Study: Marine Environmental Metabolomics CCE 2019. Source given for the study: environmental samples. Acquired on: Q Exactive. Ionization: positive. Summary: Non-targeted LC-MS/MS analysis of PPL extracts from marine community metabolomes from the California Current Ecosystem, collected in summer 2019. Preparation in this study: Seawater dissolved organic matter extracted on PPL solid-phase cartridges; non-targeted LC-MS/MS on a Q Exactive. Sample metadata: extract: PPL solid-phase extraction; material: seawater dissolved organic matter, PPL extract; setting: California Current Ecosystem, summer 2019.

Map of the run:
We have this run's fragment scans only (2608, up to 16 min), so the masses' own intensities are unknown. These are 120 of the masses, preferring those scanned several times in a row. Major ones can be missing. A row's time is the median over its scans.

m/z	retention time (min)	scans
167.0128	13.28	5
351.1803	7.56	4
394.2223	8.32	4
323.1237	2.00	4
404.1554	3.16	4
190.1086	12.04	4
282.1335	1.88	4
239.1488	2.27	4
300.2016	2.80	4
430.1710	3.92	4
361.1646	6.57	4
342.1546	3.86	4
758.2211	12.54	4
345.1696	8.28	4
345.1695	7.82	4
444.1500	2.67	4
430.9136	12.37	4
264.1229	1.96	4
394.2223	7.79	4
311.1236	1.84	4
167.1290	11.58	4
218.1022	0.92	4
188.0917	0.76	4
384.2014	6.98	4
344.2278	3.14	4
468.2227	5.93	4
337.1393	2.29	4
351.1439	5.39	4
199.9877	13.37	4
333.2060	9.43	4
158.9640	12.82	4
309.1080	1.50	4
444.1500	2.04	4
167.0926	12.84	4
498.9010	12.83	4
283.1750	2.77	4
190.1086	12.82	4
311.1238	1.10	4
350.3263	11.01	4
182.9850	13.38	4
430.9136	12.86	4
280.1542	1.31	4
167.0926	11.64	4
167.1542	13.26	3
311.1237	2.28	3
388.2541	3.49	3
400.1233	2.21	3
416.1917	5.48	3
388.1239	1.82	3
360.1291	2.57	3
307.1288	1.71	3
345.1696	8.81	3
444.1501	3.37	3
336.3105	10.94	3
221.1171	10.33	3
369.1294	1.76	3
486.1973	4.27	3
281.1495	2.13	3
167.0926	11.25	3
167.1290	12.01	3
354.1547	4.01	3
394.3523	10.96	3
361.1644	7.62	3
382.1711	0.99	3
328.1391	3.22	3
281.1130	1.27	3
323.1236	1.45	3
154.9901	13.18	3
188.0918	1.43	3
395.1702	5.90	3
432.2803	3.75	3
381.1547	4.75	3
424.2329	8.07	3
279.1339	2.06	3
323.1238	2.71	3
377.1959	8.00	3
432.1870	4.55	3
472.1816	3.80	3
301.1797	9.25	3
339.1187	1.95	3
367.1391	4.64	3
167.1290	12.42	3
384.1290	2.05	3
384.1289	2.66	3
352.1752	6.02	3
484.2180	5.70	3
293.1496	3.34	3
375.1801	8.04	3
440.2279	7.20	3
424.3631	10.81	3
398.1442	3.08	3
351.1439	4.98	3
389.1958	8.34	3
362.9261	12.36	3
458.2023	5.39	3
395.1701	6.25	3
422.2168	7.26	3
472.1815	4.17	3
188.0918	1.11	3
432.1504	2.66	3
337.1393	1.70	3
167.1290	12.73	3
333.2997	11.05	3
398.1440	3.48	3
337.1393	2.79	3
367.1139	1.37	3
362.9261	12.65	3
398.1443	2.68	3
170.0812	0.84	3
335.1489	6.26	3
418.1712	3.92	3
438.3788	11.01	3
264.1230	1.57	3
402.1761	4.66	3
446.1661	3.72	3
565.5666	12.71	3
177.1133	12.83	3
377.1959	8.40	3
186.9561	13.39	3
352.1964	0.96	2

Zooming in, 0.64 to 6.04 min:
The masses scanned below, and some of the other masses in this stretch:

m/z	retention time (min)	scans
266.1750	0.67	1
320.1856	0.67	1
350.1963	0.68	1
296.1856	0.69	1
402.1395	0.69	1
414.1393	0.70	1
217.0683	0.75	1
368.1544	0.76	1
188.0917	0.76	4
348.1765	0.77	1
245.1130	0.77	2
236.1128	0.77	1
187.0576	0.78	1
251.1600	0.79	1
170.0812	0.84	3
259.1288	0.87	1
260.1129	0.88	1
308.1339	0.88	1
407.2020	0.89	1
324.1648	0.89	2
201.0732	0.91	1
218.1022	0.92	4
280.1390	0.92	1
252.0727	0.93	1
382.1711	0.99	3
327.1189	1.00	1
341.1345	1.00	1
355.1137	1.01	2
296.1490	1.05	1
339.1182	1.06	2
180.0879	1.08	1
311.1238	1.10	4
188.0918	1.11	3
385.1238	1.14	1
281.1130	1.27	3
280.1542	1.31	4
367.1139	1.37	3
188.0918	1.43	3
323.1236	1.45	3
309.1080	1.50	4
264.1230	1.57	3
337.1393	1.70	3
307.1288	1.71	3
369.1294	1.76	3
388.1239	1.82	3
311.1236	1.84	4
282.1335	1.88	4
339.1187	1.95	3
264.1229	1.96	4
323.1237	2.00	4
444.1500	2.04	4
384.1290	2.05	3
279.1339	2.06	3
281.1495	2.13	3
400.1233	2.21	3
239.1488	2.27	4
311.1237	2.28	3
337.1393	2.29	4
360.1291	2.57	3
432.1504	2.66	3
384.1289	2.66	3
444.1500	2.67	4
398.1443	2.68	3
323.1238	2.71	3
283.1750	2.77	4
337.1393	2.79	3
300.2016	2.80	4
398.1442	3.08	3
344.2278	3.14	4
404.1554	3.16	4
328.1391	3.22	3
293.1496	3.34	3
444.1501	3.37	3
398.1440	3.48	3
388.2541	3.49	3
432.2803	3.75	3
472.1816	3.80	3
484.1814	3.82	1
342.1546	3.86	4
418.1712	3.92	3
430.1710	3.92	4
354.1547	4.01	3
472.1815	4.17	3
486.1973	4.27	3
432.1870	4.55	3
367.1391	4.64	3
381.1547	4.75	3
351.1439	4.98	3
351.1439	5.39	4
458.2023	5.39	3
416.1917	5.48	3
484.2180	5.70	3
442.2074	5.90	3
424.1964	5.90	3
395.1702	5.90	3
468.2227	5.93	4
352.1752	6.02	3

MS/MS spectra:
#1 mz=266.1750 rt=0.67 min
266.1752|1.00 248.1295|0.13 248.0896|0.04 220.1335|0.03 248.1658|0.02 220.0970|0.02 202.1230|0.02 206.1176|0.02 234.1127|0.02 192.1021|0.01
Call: Best ion formula, uncertain: C15H24NO3+.

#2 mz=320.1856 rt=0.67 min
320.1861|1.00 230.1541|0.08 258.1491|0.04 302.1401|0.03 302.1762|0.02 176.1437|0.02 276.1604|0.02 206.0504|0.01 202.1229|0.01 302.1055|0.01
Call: Best ion formula, uncertain: C18H26NO4+.
Peaks:
176.1437 C12H18N+ (C6H8O4 lost)
202.1229 C13H16NO+ (C5H10O3 lost)
230.1541 C15H20NO+ (C3H6O3 lost)
258.1491 C16H20NO2+ (C2H6O2 lost)
276.1604 C16H22NO3+ (C2H4O lost)
302.1762 C18H24NO3+ (H2O lost)
320.1861 C18H26NO4+ (precursor)

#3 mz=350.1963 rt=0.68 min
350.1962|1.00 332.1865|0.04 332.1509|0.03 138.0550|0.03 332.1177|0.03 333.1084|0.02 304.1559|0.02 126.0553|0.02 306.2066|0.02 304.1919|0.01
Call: Best ion formula, uncertain: C19H28NO5+. A better scan would help confirm this.
Peaks:
126.0553 C6H8NO2+
138.0550 C7H8NO2+
304.1559 C17H22NO4+ (C2H6O lost)
304.1919 C18H26NO3+ (CH2O2 lost)
306.2066 C18H28NO3+ (CO2 lost)
332.1865 C19H26NO4+ (H2O lost)
350.1962 C19H28NO5+ (precursor)
Ranked candidates for C19H27NO5 [M+H]+:
COc1cc2c(cc1OC)C1CC(O)C(CC(C)C(=O)O)CN1CC2: 0.12
other: 0.88

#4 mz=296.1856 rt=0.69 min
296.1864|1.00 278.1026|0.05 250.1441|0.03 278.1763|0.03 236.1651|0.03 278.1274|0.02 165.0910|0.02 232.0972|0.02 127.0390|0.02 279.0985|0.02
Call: Best ion formula, uncertain: C16H26NO4+.
Peaks:
127.0390 C6H7O3+ (C10H19NO lost)
165.0910 C10H13O2+ (C6H13NO2 lost)
236.1651 C14H22NO2+ (C2H4O2 lost)
250.1441 C14H20NO3+ (C2H6O lost)
278.1763 C16H24NO3+ (H2O lost)
296.1864 C16H26NO4+ (precursor)

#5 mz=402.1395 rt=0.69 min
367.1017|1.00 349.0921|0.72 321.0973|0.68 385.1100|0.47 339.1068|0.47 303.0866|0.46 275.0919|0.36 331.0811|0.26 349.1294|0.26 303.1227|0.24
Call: C17H24NO10+; most likely C17H20O10 as [M+NH4]+. No structure assigned.
Peaks:
275.0919 C15H15O5+
303.0866 C16H15O6+
321.0973 C16H17O7+
331.0811 C17H15O7+
349.0921 C17H17O8+ (2 H2O + NH3 lost)

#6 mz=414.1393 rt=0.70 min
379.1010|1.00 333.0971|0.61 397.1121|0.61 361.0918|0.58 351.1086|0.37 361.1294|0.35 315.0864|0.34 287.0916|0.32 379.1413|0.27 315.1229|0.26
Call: C18H24NO10+; most likely C18H20O10 as [M+NH4]+. No structure assigned.
Peaks:
287.0916 C16H15O5+
315.0864 C17H15O6+
333.0971 C17H17O7+
351.1086 C17H19O8+ (CH5NO2 lost)
361.0918 C18H17O8+ (2 H2O + NH3 lost)

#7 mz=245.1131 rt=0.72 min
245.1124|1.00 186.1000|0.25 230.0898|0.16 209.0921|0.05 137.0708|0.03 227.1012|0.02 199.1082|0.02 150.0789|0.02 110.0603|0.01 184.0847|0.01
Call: Precursor loses 2 H2O to 209.0921. Fragments with one fitting formula: 110.0603 C6H8NO+.

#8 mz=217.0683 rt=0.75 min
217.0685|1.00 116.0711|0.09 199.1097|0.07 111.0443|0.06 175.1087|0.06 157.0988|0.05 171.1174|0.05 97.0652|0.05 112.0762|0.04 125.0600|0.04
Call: Best ion formula, uncertain: C7H14NaO6+. A better scan would help confirm this.

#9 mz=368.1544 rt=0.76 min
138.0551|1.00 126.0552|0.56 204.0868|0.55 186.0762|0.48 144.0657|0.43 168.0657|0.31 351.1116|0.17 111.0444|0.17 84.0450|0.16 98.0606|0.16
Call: Tentatively CC(=O)NC1C(OC2OC(C)C(O)C(O)C2O)OC(CO)C(O)C1O or a related isomer (C14H25NO10, [M+H]+).
Peaks:
84.0450 C4H6NO+
98.0606 C5H8NO+
111.0444 C6H7O2+
126.0552 C6H8NO2+
138.0551 C7H8NO2+
144.0657 C6H10NO3+
168.0657 C8H10NO3+
186.0762 C8H12NO4+ (C6H14O6 lost)
204.0868 C8H14NO5+ (C6H12O5 lost)

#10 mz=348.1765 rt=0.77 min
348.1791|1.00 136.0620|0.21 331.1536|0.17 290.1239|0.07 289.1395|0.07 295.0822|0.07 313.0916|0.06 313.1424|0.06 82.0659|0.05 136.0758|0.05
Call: Best ion formula, uncertain: C14H26N3O7+. A better scan would help confirm this.

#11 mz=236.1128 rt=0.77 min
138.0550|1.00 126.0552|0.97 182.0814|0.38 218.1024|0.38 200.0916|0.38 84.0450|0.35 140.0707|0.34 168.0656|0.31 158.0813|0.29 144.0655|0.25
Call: [M+H]+ of C9H17NO6; probably Methyl 2-acetamido-2-deoxy-glucopyranoside, COC1OC(CO)C(O)C(O)C1NC(C)=O or a near isomer.
Peaks:
84.0450 C4H6NO+ (C5H12O5 lost)
126.0552 C6H8NO2+
138.0550 C7H8NO2+
140.0707 C7H10NO2+
144.0655 C6H10NO3+ (C3H8O3 lost)
158.0813 C7H12NO3+ (C2H6O3 lost)
168.0656 C8H10NO3+
182.0814 C9H12NO3+ (3 H2O lost)
200.0916 C9H14NO4+ (2 H2O lost)
218.1024 C9H16NO5+ (H2O lost)

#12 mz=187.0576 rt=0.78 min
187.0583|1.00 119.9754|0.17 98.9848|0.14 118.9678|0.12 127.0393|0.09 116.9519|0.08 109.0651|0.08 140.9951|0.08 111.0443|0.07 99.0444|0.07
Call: C6H12NaO5+; most likely C6H12O5 as [M+Na]+. No structure assigned.

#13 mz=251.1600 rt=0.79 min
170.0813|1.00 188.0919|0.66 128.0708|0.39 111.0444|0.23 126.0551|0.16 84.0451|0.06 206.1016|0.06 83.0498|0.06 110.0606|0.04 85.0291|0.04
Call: C10H23N2O5+; most likely C10H19NO5 as [M+NH4]+. No structure assigned.
Peaks:
83.0498 C5H7O+
84.0451 C4H6NO+
85.0291 C4H5O2+
110.0606 C6H8NO+
111.0444 C6H7O2+
126.0551 C6H8NO2+
128.0708 C6H10NO2+
170.0813 C8H12NO3+
188.0919 C8H14NO4+

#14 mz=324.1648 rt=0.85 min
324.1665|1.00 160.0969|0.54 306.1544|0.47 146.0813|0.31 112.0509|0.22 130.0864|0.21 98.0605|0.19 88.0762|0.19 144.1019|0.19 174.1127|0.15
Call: C13H26NO8+; most likely C13H25NO8 as [M+H]+. No structure assigned.
Peaks:
88.0762 C4H10NO+
98.0605 C5H8NO+
130.0864 C6H12NO2+ (C7H14O6 lost)
144.1019 C7H14NO2+ (C6H12O6 lost)
146.0813 C6H12NO3+ (C7H14O5 lost)
160.0969 C7H14NO3+ (C6H12O5 lost)
174.1127 C8H16NO3+ (C5H10O5 lost)
324.1665 C13H26NO8+ (precursor)

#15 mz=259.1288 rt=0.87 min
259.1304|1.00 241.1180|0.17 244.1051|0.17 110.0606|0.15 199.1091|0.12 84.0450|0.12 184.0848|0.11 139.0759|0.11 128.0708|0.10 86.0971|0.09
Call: Composition C11H19N2O5+; not identified further.
Peaks:
84.0450 C4H6NO+ (C7H13NO4 lost)
86.0971 C5H12N+ (C6H7NO5 lost)
110.0606 C6H8NO+ (C5H11NO4 lost)
128.0708 C6H10NO2+ (C5H9NO3 lost)
139.0759 C8H11O2+ (C3H8N2O3 lost)
184.0848 C8H12N2O3+•
199.1091 C9H15N2O3+ (C2H4O2 lost)
259.1304 C11H19N2O5+ (precursor)

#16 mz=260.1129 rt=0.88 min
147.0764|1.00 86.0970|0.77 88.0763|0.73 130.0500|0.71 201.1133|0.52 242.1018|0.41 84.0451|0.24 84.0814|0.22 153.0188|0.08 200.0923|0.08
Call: Best ion formula, uncertain: C11H18NO6+.
Peaks:
84.0451 C4H6NO+ (C7H12O5 lost)
84.0814 C5H10N+ (C6H8O6 lost)
86.0970 C5H12N+ (C6H6O6 lost)
88.0763 C4H10NO+ (C7H8O5 lost)
130.0500 C5H8NO3+ (C6H10O3 lost)
200.0923 C9H14NO4+ (C2H4O2 lost)
201.1133 C10H17O4+ (CHNO2 lost)

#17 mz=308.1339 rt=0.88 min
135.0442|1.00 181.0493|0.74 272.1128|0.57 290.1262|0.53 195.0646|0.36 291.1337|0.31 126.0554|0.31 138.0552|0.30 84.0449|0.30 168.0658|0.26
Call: C12H22NO8+; most likely C12H21NO8 as [M+H]+. No structure assigned.
Peaks:
84.0449 C4H6NO+
126.0554 C6H8NO2+ (C6H14O6 lost)
135.0442 C8H7O2+
138.0552 C7H8NO2+
168.0658 C8H10NO3+
181.0493 C9H9O4+
272.1128 C12H18NO6+ (2 H2O lost)

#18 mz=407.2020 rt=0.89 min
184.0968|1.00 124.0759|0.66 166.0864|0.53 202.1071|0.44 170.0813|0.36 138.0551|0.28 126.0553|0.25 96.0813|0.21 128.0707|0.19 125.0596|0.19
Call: C17H31N2O9+; most likely C17H30N2O9 as [M+H]+. No structure assigned.
Peaks:
96.0813 C6H10N+
124.0759 C7H10NO+
125.0596 C7H9O2+
126.0553 C6H8NO2+
128.0707 C6H10NO2+
138.0551 C7H8NO2+
166.0864 C9H12NO2+
170.0813 C8H12NO3+
184.0968 C9H14NO3+

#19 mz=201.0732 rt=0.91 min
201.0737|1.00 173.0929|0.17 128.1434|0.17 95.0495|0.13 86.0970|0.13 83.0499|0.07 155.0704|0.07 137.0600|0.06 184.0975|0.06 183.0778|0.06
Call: Unassigned.

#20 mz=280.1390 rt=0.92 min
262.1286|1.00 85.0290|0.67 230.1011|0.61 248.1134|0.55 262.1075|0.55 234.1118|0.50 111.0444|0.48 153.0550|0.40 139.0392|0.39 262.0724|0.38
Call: Best ion formula, uncertain: C11H22NO7+.
Peaks:
85.0290 C4H5O2+ (C7H17NO5 lost)
111.0444 C6H7O2+
139.0392 C7H7O3+
153.0550 C8H9O3+
248.1134 C10H18NO6+ (CH4O lost)
262.1286 C11H20NO6+ (H2O lost)
Ranked candidates:
COC1OC(C)C(NC(=O)C(O)CCO)C(O)C1O as [M+H]+: 0.38
COC1C(O)OC(C)C(NC(=O)C(O)CCO)C1O as [M+H]+: 0.05
COC(=O)C=CCC1OC(CO)C(O)C(O)C1O as [M+NH4]+: 0.04
other: 0.53

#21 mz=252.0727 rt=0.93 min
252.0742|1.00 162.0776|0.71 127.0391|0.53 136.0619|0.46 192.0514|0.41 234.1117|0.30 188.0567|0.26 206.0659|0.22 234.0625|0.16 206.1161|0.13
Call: Tentatively 2-(9H-purin-6-ylamino)butanedioic acid, O=C(O)CC(Nc1ncnc2[nH]cnc12)C(=O)O (C9H9N5O4, [M+H]+).
Peaks:
127.0391 C6H7O3+ (C3H3N5O lost)
162.0776 C7H8N5+ (C2H2O4 lost)
188.0567 C8H6N5O+ (CH2O2 + H2O lost)
192.0514 C7H6N5O2+ (C2H4O2 lost)
234.0625 C9H8N5O3+ (H2O lost)
252.0742 C9H10N5O4+ (precursor)
Ranked candidates for C9H9N5O4 [M+H]+:
2-(9H-purin-6-ylamino)butanedioic acid, O=C(O)CC(Nc1ncnc2[nH]cnc12)C(=O)O: 0.69
other: 0.31

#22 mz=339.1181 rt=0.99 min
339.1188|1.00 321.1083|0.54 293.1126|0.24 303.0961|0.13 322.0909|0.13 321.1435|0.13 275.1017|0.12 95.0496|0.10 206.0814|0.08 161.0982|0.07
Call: C15H19N2O7+; most likely C15H18N2O7 as [M+H]+. No structure assigned.
Peaks:
95.0496 C6H7O+
206.0814 C11H12NO3+ (C4H7NO4 lost)
275.1017 C11H17NO7+•
321.1083 C15H17N2O6+ (H2O lost)
339.1188 C15H19N2O7+ (precursor)

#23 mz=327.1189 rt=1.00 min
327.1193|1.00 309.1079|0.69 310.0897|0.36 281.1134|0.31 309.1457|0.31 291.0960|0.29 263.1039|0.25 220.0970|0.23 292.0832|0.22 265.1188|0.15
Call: Composition C14H19N2O7+; not identified further.
Peaks:
220.0970 C12H14NO3+ (C2H5NO4 lost)
263.1039 C13H15N2O4+ (CH2O2 + H2O lost)
265.1188 C13H17N2O4+ (CH2O3 lost)
281.1134 C13H17N2O5+ (CH2O2 lost)
292.0832 C14H14NO6+ (H2O + NH3 lost)
327.1193 C14H19N2O7+ (precursor)

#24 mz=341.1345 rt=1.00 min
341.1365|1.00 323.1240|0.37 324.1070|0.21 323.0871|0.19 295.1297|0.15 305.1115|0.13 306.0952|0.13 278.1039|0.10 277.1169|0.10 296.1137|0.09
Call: C15H21N2O7+; most likely C15H20N2O7 as [M+H]+. No structure assigned.
Peaks:
278.1039 C14H16NO5+ (CH5NO2 lost)
295.1297 C14H19N2O5+ (CH2O2 lost)
296.1137 C14H18NO6+ (CH3NO lost)
323.1240 C15H19N2O6+ (H2O lost)
341.1365 C15H21N2O7+ (precursor)

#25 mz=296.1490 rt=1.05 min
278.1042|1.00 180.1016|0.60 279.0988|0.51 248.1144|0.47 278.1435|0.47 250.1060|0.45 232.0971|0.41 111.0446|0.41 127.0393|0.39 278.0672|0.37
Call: Best ion formula, uncertain: C15H22NO5+.
Peaks:
111.0446 C6H7O2+ (C9H15NO3 lost)
127.0393 C6H7O3+ (C9H15NO2 lost)
180.1016 C10H14NO2+ (C5H8O3 lost)
232.0971 C13H14NO3+

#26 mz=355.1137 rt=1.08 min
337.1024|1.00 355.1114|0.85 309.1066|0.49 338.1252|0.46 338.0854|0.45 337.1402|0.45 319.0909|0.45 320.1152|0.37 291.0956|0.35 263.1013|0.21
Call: Best ion formula, uncertain: C15H19N2O8+. A better scan would help confirm this.

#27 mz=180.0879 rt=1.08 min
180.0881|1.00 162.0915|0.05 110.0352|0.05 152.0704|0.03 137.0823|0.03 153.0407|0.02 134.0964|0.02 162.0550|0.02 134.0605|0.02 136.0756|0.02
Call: C7H10N5O+; most likely C7H9N5O as [M+H]+. No structure assigned.
Peaks:
110.0352 C4H4N3O+ (C3H6N2 lost)
136.0756 C6H8N4+•
137.0823 C6H9N4+ (HNCO lost)
152.0704 C6H8N4O+•
162.0550 C7H6N4O+•
180.0881 C7H10N5O+ (precursor)
Ranked candidates for C7H9N5O [M+H]+:
CN(C)c1nc2nc[nH]c2c(=O)[nH]1: 0.42
other: 0.58

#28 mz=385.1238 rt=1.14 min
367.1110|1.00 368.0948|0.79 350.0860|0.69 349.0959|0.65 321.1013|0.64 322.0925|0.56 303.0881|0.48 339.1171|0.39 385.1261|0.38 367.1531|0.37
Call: Best ion formula, uncertain: C16H21N2O9+. This ion alone may not settle the call.

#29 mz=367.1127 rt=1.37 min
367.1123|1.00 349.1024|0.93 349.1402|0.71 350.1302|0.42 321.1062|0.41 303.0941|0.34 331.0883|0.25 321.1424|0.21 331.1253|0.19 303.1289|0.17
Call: Precursor loses H2O to 349.1024.

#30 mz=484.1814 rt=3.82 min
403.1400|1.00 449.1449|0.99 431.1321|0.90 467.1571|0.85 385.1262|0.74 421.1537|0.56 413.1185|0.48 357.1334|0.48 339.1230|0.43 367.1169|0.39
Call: Composition C22H30NO11+; not identified further.
Peaks:
339.1230 C20H19O5+
357.1334 C20H21O6+
403.1400 C21H23O8+
449.1449 C22H25O10+ (H2O + NH3 lost)
467.1571 C22H27O11+ (NH3 lost)

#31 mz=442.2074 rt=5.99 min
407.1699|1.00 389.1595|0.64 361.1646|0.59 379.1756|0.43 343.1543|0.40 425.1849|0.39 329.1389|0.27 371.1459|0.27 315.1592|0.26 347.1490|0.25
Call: C21H32NO9+; most likely C21H28O9 as [M+NH4]+. No structure assigned.
Peaks:
315.1592 C19H23O4+
329.1389 C19H21O5+
343.1543 C20H23O5+
347.1490 C19H23O6+
361.1646 C20H25O6+
379.1756 C20H27O7+ (CH5NO2 lost)
389.1595 C21H25O7+ (2 H2O + NH3 lost)
407.1699 C21H27O8+ (H2O + NH3 lost)

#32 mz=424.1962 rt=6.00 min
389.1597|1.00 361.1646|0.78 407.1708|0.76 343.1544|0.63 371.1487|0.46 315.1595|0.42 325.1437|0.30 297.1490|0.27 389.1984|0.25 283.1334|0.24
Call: C21H30NO8+; most likely C21H26O8 as [M+NH4]+. No structure assigned.
Peaks:
283.1334 C18H19O3+
297.1490 C19H21O3+
315.1595 C19H23O4+ (C2H7NO4 lost)
325.1437 C20H21O4+
343.1544 C20H23O5+
361.1646 C20H25O6+ (CH5NO2 lost)
389.1597 C21H25O7+ (H2O + NH3 lost)
407.1708 C21H27O8+ (NH3 lost)

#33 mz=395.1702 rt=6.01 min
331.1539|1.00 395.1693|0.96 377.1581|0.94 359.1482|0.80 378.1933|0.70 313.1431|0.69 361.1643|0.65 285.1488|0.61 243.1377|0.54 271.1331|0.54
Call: C20H27O8+; most likely C20H26O8 as [M+H]+. No structure assigned.
Peaks:
271.1331 C17H19O3+ (C3H8O5 lost)
285.1488 C18H21O3+ (C2H6O5 lost)
331.1539 C19H23O5+ (CH2O2 + H2O lost)
395.1693 C20H27O8+ (precursor)

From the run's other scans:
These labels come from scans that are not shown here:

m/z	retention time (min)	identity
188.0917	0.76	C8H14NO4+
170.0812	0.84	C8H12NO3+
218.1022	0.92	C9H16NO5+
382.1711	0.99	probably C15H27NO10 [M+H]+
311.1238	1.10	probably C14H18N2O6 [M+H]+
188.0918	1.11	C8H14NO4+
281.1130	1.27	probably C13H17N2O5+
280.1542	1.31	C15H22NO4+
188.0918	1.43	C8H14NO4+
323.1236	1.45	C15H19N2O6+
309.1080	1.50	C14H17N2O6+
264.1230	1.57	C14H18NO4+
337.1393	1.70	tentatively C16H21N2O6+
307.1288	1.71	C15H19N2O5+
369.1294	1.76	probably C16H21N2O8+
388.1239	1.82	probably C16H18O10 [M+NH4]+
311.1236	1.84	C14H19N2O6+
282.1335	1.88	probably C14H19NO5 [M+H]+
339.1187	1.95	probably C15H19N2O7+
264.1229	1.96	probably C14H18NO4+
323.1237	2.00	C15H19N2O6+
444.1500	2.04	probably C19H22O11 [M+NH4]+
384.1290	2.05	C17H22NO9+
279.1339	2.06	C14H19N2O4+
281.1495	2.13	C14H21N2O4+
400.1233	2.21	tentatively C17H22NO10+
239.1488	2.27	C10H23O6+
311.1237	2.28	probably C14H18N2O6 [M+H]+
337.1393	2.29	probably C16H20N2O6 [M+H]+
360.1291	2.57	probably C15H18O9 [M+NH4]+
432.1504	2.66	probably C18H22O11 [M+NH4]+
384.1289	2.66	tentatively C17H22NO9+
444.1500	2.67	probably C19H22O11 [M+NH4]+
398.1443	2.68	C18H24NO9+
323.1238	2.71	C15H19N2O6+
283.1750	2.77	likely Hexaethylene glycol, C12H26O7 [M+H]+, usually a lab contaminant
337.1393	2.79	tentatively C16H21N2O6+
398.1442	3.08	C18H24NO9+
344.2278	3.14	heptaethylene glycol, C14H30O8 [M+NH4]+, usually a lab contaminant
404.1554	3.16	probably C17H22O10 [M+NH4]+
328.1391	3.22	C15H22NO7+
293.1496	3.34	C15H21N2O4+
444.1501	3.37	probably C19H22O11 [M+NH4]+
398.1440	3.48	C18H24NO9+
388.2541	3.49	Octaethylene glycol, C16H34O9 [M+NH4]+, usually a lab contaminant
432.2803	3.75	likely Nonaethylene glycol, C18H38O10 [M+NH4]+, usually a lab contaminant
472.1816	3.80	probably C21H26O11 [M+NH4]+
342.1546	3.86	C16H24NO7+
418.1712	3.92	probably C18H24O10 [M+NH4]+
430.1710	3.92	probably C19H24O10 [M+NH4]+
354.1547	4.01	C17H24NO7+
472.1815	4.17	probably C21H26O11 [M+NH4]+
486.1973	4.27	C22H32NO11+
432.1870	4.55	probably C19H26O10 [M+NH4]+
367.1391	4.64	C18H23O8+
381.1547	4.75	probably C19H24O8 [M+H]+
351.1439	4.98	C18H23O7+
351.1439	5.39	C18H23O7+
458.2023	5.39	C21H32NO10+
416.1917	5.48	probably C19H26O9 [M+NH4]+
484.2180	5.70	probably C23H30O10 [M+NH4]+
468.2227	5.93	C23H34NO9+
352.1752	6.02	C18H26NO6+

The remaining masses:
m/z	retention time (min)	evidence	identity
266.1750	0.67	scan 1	tentatively C15H24NO3+
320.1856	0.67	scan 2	tentatively C18H26NO4+
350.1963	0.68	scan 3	tentatively C19H28NO5+
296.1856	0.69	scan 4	tentatively C16H26NO4+
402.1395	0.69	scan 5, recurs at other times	probably C17H20O10 [M+NH4]+ (perhaps background, or a peak's tail)
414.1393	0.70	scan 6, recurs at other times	probably C18H20O10 [M+NH4]+ (perhaps background, or a peak's tail)
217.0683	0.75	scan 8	tentatively C7H14NaO6+
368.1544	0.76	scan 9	tentatively CC(=O)NC1C(OC2OC(C)C(O)C(O)C2O)OC(CO)C(O)C1O or an isomer, C14H25NO10 [M+H]+
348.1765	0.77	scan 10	tentatively C14H26N3O7+
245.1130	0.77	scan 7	not assigned
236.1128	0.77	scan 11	likely Methyl 2-acetamido-2-deoxy-glucopyranoside or an isomer, C9H17NO6 [M+H]+
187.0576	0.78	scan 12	probably C6H12O5 [M+Na]+
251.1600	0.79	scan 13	probably C10H19NO5 [M+NH4]+
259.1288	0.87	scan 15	C11H19N2O5+
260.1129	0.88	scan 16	tentatively C11H18NO6+
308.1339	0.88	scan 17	probably C12H21NO8 [M+H]+
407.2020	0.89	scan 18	probably C17H30N2O9 [M+H]+
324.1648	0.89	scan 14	probably C13H25NO8 [M+H]+
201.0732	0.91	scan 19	not assigned
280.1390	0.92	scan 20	tentatively C11H22NO7+
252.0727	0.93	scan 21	tentatively 2-(9H-purin-6-ylamino)butanedioic acid, C9H9N5O4 [M+H]+
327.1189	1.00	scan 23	C14H19N2O7+
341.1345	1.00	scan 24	probably C15H20N2O7 [M+H]+
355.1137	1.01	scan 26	tentatively C15H19N2O8+
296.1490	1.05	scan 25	tentatively C15H22NO5+
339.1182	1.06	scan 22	probably C15H18N2O7 [M+H]+
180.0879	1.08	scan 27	probably C7H9N5O [M+H]+
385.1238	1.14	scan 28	tentatively C16H21N2O9+
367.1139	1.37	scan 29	not assigned
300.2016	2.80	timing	probably [M+NH4]+ of the molecule that gives 283.1750 (likely Hexaethylene glycol), usually a lab contaminant
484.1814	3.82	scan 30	C22H30NO11+
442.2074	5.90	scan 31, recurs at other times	probably C21H28O9 [M+NH4]+ (perhaps background, or a peak's tail)
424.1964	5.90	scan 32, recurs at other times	probably C21H26O8 [M+NH4]+ (perhaps background, or a peak's tail)
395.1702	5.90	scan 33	probably C20H26O8 [M+H]+

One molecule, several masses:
- At 2.77 min, 2 masses probably come from one molecule, likely Hexaethylene glycol (C12H26O7), usually a lab contaminant: 283.1750 [M+H]+ and 300.2016 [M+NH4]+.